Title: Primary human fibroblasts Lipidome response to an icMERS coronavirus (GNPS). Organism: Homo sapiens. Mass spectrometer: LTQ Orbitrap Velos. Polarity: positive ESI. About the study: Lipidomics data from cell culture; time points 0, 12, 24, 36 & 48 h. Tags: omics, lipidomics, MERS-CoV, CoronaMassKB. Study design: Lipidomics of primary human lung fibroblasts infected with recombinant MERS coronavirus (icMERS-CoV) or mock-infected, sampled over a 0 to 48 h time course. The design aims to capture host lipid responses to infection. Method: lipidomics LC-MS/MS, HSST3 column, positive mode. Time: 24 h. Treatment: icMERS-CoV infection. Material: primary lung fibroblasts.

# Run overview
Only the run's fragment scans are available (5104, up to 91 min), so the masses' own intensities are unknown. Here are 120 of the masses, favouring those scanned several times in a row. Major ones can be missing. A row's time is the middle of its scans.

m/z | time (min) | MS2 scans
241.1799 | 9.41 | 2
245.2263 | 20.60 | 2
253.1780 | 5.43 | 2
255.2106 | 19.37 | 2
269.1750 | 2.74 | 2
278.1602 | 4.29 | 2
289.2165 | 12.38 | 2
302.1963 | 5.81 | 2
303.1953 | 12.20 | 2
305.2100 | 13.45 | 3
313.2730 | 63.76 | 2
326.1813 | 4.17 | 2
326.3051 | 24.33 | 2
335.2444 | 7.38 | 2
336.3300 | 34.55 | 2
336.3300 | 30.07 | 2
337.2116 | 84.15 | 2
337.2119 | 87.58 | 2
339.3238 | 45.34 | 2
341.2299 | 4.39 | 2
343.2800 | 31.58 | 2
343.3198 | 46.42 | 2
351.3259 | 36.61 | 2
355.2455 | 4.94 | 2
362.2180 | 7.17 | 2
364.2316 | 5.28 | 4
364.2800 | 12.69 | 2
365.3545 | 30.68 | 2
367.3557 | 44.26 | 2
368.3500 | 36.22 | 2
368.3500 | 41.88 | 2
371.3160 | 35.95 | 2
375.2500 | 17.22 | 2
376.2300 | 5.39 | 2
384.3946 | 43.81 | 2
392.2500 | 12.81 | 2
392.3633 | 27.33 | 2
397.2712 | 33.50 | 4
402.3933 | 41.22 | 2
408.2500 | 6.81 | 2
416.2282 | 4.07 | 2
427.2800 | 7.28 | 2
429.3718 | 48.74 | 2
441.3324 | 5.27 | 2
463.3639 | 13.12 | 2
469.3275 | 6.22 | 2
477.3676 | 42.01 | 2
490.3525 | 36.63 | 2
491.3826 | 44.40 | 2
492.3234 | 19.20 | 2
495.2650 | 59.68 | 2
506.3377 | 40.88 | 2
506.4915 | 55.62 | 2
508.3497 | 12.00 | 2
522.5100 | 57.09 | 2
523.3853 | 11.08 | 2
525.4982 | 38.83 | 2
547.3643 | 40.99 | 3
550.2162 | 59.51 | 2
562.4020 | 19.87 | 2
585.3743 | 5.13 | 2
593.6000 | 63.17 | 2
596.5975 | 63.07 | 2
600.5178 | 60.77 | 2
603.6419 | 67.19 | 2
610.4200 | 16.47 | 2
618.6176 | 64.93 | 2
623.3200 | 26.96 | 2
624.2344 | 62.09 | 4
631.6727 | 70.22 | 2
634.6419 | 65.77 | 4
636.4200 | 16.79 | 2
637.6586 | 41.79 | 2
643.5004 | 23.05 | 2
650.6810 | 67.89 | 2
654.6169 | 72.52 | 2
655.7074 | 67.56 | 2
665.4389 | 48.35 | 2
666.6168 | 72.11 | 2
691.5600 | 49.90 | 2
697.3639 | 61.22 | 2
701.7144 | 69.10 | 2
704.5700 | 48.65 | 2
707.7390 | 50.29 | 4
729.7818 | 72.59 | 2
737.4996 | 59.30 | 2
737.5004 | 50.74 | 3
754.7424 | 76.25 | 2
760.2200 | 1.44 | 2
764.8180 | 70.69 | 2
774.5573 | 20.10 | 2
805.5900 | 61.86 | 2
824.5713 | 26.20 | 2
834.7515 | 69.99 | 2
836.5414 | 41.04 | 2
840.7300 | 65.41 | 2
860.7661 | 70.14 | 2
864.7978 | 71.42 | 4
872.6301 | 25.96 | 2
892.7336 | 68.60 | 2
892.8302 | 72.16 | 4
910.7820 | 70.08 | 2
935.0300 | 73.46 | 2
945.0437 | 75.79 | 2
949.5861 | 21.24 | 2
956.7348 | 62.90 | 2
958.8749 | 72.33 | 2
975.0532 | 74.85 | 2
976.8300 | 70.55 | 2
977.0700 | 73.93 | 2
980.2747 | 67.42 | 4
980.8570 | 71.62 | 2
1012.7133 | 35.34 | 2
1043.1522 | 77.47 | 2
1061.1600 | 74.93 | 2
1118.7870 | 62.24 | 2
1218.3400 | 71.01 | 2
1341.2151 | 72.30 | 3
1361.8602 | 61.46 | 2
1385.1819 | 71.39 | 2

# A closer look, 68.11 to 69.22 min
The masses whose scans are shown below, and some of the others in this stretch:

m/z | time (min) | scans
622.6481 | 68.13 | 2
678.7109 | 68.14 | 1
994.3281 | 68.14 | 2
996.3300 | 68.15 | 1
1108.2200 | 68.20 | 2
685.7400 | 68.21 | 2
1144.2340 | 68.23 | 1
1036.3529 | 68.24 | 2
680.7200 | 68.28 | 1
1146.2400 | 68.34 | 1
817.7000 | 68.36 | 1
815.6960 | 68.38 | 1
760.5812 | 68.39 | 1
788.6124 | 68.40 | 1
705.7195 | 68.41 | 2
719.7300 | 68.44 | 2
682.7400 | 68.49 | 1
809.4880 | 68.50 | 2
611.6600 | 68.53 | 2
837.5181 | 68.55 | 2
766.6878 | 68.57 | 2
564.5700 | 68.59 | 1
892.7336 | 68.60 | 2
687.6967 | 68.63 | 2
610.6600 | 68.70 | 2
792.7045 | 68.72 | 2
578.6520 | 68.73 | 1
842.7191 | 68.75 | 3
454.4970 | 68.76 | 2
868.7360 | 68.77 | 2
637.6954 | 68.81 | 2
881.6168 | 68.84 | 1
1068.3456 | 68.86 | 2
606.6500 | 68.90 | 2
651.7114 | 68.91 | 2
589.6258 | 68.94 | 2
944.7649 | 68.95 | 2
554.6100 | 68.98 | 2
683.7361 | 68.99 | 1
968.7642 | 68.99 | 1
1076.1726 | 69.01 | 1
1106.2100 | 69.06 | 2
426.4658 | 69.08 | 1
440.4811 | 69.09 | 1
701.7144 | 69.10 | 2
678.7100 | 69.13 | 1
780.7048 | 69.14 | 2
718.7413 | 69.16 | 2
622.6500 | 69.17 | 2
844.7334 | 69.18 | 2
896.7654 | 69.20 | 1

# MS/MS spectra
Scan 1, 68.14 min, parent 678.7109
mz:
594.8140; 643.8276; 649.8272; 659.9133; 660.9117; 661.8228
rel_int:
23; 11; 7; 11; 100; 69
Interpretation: Likely inorganic or metal-containing ion.

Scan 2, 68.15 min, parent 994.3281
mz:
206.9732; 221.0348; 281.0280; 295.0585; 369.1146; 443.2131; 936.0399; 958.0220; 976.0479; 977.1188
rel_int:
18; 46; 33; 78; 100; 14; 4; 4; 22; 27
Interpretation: Likely siloxane background ion. This scan alone may not settle the call.

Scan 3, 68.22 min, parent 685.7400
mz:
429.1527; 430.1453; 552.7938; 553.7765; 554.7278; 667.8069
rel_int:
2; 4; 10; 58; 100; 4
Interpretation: Likely inorganic or metal-containing ion. This scan alone may not settle the call.

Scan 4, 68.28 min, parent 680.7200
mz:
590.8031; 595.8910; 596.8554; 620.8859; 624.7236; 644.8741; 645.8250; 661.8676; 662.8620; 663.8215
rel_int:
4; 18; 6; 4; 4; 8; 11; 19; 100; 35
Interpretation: Likely inorganic or metal-containing ion. This scan alone may not settle the call.

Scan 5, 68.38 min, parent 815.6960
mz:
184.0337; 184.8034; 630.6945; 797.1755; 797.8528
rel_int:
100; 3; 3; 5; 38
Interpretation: Tentative composition C47H96N2O6P+. This scan alone may not settle the call. Much of the strong signal is not assigned to this ion.

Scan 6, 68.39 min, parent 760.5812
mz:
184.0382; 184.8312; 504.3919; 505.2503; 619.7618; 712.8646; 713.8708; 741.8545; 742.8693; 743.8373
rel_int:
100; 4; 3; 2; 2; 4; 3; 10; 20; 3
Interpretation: Tentative composition C42H83NO8P+. This scan alone may not settle the call.
Annotated peaks: 184.0382: C11H6NO2+

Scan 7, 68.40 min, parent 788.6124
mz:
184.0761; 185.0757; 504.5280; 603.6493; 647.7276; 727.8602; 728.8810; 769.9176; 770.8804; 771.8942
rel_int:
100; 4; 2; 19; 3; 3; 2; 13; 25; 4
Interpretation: Tentatively the lipid PC 36:1 (C44H86NO8P, [M+H]+). This scan alone may not settle the call.
Annotated peaks: 184.0761: C12H10NO+

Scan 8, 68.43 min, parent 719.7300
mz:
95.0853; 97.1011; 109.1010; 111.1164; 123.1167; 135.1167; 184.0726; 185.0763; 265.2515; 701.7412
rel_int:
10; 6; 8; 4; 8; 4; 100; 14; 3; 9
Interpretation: Low-mass fragments fit 123.1167 C9H15+, 109.1010 C8H13+, 97.1011 C7H13+, 95.0853 C7H11+.

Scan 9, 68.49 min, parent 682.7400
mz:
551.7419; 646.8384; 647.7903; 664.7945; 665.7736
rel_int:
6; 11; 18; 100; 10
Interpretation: Likely inorganic or metal-containing ion. This scan alone may not settle the call.

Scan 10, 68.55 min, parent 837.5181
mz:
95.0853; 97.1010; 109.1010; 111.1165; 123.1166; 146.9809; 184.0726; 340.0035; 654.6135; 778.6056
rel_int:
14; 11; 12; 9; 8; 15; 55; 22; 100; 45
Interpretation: Low-mass fragments fit 123.1166 C9H15+, 111.1165 C8H15+, 109.1010 C8H13+, 97.1010 C7H13+, 95.0853 C7H11+.

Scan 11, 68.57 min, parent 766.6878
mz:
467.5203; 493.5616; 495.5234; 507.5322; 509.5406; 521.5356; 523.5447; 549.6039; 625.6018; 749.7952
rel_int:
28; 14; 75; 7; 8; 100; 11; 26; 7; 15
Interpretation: Composition C47H92NO6+; not identified further. This scan alone may not settle the call.

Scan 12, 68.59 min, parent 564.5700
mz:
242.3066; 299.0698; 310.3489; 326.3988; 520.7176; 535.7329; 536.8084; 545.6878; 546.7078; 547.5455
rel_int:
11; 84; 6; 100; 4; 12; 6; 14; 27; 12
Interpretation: Composition C37H74NO2+; not identified further. This scan alone may not settle the call.

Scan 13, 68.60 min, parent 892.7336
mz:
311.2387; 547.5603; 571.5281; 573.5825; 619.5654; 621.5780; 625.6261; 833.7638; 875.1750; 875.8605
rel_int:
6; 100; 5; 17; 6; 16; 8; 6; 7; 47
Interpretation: Tentative composition C57H98NO6+. Much of the strong signal is not assigned to this ion.

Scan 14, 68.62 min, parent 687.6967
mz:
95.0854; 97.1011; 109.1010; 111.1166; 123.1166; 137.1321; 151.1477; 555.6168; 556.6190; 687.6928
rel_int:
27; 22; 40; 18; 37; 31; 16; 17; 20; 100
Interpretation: Tentative formulas, best first: C47H91O2+ 0.38. Low-mass fragments fit 151.1477 C11H19+, 137.1321 C10H17+, 123.1166 C9H15+, 111.1166 C8H15+, 109.1010 C8H13+, 97.1011 C7H13+, 95.0854 C7H11+.

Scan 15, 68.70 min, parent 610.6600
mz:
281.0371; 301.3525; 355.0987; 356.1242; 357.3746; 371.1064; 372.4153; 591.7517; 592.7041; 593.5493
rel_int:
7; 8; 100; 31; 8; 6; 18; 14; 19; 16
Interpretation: Likely siloxane background ion. This scan alone may not settle the call.

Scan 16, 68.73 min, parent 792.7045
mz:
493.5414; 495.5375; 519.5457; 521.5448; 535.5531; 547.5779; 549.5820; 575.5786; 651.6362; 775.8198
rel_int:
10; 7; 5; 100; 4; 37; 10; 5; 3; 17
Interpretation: Tentative composition C49H94NO6+. Much of the strong signal is not assigned to this ion.

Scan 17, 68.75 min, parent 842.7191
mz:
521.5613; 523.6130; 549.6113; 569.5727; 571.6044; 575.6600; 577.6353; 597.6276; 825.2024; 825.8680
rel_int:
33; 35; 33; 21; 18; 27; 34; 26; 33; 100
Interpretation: Tentative composition C53H96NO6+.

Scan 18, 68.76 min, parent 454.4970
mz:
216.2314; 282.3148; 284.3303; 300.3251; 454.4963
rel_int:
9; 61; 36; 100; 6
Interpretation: C30H64NO+; most likely C30H64NO as [M]+. No structure assigned.
Annotated peaks: 454.4963: precursor; 300.3251: C19H42NO+; 284.3303: C19H42N+; 282.3148: C19H40N+; 216.2314: C13H30NO+

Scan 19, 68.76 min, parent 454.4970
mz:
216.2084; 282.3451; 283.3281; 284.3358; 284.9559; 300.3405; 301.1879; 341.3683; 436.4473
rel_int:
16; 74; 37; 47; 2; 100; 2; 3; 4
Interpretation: Composition C30H64NO+; not identified further. This scan alone may not settle the call. Much of the strong signal is not assigned to this ion.

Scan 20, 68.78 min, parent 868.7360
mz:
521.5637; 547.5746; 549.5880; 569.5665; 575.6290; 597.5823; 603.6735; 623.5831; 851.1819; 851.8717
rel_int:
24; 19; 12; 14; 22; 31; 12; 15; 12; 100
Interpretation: Tentative composition C55H98NO6+.

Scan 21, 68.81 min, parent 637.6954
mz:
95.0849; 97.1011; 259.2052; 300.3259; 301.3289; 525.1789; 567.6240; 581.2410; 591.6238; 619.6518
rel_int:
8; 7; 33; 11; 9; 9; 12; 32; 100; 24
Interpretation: Low-mass fragments fit 97.1011 C7H13+.

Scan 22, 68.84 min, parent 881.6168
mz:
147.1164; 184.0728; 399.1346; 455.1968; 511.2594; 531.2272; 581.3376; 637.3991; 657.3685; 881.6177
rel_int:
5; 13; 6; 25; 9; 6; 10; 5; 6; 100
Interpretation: Low-mass fragments fit 147.1164 C11H15+.

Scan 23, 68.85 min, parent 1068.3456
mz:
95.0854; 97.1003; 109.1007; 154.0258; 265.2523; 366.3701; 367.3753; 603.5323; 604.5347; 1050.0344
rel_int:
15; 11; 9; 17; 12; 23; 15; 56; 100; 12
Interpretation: Likely siloxane background ion. This scan alone may not settle the call.

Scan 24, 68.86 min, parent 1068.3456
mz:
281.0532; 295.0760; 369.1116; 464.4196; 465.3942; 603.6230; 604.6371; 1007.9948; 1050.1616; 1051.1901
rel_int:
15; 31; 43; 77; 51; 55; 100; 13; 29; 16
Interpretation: Likely siloxane background ion. This scan alone may not settle the call.

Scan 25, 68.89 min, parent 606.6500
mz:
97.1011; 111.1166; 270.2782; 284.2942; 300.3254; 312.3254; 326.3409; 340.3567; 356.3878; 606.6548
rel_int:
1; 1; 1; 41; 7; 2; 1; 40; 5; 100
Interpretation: Tentative composition C41H84NO+.
Candidates for C41H83NO [M+H]+, with the chance of each: CCCCCCCCCCCCCCCCCCCCCC(=O)NCCCCCCCCCCCCCCCCCCC (in silico): 0.07; CCCCCCCCCCCCCCCCCCCCCCCNC(=O)CCCCCCCCCCCCCCCCC (in silico): 0.05; something else: 0.88
Annotated peaks: 606.6548: precursor; 356.3878: C23H50NO+; 340.3567: C22H46NO+; 312.3254: C20H42NO+; 300.3254: C19H42NO+; 284.2942: C18H38NO+

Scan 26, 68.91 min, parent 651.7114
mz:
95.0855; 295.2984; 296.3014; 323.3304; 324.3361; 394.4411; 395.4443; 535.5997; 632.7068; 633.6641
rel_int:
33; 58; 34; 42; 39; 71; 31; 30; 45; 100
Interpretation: Low-mass fragments fit 95.0855 C7H11+.

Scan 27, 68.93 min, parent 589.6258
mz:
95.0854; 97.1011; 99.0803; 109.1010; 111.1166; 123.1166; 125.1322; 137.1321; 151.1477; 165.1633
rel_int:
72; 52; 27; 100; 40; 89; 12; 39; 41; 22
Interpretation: Tentative composition C41H81O+.
Annotated peaks: 165.1633: C12H21+; 151.1477: C11H19+; 137.1321: C10H17+; 125.1322: C9H17+; 123.1166: C9H15+; 111.1166: C8H15+; 109.1010: C8H13+; 99.0803: C6H11O+; 97.1011: C7H13+; 95.0854: C7H11+

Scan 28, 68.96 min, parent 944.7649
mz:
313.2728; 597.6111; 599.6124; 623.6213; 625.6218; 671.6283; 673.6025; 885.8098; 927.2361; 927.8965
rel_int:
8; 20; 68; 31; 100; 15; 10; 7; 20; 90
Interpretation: Tentative composition C61H102NO6+.
Annotated peaks: 671.6283: C45H83O3+; 625.6218: C44H81O+; 599.6124: C42H79O+; 313.2728: C19H37O3+

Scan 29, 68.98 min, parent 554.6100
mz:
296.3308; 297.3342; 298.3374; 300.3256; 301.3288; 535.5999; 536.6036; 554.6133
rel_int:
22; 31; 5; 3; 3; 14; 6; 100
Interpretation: Likely inorganic or metal-containing ion. This scan alone may not settle the call.

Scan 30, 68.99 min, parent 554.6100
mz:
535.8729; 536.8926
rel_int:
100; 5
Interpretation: Likely inorganic or metal-containing ion. This scan alone may not settle the call.

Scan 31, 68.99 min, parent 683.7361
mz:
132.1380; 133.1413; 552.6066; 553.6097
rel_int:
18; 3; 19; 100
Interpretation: Likely inorganic or metal-containing ion. This scan alone may not settle the call.

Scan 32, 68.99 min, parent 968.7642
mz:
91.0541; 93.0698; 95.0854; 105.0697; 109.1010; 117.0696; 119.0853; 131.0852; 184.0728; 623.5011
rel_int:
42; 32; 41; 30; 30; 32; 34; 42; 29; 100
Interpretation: Level 3: TG 60:12 | C63H98O6 | [M+NH4]+. Only the total of carbons and double bonds is known.
Annotated peaks: 623.5011: C41H67O4+; 131.0852: C10H11+; 119.0853: C9H11+; 117.0696: C9H9+; 109.1010: C8H13+; 105.0697: C8H9+; 95.0854: C7H11+; 93.0698: C7H9+; 91.0541: C7H7+

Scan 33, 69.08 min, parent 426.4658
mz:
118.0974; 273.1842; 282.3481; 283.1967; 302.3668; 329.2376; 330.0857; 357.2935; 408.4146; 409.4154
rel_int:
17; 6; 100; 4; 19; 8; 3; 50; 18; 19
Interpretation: Composition C28H60NO+; not identified further. This scan alone may not settle the call. Much of the strong signal is not assigned to this ion.

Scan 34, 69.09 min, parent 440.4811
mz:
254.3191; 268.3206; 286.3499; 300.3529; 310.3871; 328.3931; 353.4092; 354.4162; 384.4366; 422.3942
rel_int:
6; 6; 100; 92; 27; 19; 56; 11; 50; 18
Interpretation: Composition C29H62NO+; not identified further. This scan alone may not settle the call. Much of the strong signal is not assigned to this ion.

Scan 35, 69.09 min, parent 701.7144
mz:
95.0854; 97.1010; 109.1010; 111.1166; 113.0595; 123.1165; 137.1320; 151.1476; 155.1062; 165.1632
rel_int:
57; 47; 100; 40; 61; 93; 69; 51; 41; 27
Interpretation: Tentative formulas, best first: C48H93O2+ 0.72. If C48H93O2+: fragments: 165.1632 C12H21+, 155.1062 C9H15O2+, 151.1476 C11H19+, 137.1320 C10H17+, 123.1165 C9H15+, 113.0595 C6H9O2+, 111.1166 C8H15+, 109.1010 C8H13+, 97.1010 C7H13+, 95.0854 C7H11+.

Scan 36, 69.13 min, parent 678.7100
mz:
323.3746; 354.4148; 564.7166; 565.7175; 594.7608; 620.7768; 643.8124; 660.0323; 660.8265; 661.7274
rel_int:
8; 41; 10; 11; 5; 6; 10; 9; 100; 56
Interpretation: Composition C45H92NO2+; not identified further. This scan alone may not settle the call.

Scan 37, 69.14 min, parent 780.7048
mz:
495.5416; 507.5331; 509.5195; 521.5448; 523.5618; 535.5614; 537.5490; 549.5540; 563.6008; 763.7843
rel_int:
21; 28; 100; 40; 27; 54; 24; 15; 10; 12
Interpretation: Tentative composition C48H94NO6+.

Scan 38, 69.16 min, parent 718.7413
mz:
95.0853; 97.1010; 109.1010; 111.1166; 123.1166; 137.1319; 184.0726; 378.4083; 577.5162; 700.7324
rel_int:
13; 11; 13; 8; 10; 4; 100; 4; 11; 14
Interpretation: Neutral losses: H2O to 700.7324. Low-mass fragments fit 123.1166 C9H15+, 111.1166 C8H15+, 109.1010 C8H13+, 97.1010 C7H13+, 95.0853 C7H11+.

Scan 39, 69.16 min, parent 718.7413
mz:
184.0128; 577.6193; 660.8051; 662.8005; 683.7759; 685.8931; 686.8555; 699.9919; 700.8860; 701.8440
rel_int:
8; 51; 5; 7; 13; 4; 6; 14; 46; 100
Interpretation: Tentative composition C48H96NO2+. This scan alone may not settle the call.

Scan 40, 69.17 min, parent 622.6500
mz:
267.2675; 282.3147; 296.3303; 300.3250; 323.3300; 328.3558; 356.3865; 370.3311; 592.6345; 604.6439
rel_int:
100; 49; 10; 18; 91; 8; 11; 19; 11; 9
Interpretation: Tentative composition C41H84NO2+.
Annotated peaks: 592.6345: C40H82NO+ loss of CH2O; 356.3865: C23H50NO+; 328.3558: C21H46NO+; 323.3300: C22H43O+; 300.3250: C19H42NO+; 296.3303: C20H42N+; 282.3147: C19H40N+; 267.2675: C18H35O+

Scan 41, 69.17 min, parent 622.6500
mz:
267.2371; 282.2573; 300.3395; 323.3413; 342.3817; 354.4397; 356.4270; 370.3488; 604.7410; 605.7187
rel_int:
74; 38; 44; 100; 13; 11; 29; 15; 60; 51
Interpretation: Tentative composition C41H84NO2+. This scan alone may not settle the call.

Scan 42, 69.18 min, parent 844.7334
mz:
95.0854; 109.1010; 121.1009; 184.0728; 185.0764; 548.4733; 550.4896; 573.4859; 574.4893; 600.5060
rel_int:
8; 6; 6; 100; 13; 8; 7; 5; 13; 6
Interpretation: Low-mass fragments fit 121.1009 C9H13+, 109.1010 C8H13+, 95.0854 C7H11+.

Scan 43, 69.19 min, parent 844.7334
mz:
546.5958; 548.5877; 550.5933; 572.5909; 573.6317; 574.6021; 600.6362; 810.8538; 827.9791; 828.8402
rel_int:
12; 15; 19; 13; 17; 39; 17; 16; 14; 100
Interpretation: Composition C53H98NO6+; not identified further. This scan alone may not settle the call.

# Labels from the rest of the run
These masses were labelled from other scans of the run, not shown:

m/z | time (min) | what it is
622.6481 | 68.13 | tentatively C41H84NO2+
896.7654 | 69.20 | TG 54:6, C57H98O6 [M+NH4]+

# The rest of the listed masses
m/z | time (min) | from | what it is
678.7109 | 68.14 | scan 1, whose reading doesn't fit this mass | unknown
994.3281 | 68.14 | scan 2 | probably a siloxane background ion
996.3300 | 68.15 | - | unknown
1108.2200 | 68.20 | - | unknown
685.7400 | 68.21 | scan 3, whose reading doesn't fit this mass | unknown
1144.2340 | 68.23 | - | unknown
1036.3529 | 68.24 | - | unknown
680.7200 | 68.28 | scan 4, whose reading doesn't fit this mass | unknown
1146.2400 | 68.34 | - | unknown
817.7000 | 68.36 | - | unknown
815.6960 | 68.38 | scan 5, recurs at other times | tentatively C47H96N2O6P+ (the spectrum may be mixed) (perhaps background, or a peak's tail)
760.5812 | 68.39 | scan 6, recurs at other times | tentatively C42H83NO8P+ (perhaps background, or a peak's tail)
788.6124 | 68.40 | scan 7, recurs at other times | tentatively PC 36:1, C44H86NO8P [M+H]+ (perhaps background, or a peak's tail)
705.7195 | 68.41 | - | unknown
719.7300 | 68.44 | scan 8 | unknown
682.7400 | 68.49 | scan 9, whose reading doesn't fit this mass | unknown
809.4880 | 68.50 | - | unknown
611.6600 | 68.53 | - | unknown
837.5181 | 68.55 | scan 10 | unknown
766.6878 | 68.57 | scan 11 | probably C47H92NO6+
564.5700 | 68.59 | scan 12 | probably C37H74NO2+
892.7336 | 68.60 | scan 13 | tentatively C57H98NO6+ (the spectrum may be mixed)
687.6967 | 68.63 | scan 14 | unknown
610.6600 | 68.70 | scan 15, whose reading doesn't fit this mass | unknown
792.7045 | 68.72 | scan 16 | tentatively C49H94NO6+ (the spectrum may be mixed)
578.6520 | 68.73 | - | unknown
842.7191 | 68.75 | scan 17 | tentatively C53H96NO6+
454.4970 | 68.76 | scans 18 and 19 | probably C30H64NO [M]+
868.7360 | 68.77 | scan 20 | tentatively C55H98NO6+
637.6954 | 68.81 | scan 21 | unknown
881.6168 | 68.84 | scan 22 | unknown
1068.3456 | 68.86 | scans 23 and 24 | probably a siloxane background ion
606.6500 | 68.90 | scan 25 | tentatively C41H84NO+
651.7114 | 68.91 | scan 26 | unknown
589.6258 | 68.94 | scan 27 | tentatively C41H81O+
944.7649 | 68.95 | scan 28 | tentatively C61H102NO6+
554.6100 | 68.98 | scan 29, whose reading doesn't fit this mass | unknown
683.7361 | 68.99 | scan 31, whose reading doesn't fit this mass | unknown
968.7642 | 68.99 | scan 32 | TG 60:12, C63H98O6 [M+NH4]+
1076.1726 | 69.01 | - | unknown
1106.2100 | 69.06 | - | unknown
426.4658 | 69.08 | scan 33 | probably C28H60NO+ (the spectrum may be mixed)
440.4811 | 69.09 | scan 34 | probably C29H62NO+ (the spectrum may be mixed)
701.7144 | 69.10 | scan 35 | unknown
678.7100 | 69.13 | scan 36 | probably C45H92NO2+
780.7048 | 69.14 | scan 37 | tentatively C48H94NO6+
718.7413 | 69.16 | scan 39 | tentatively C48H96NO2+
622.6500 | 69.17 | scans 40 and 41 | tentatively C41H84NO2+
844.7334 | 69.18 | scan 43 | probably C53H98NO6+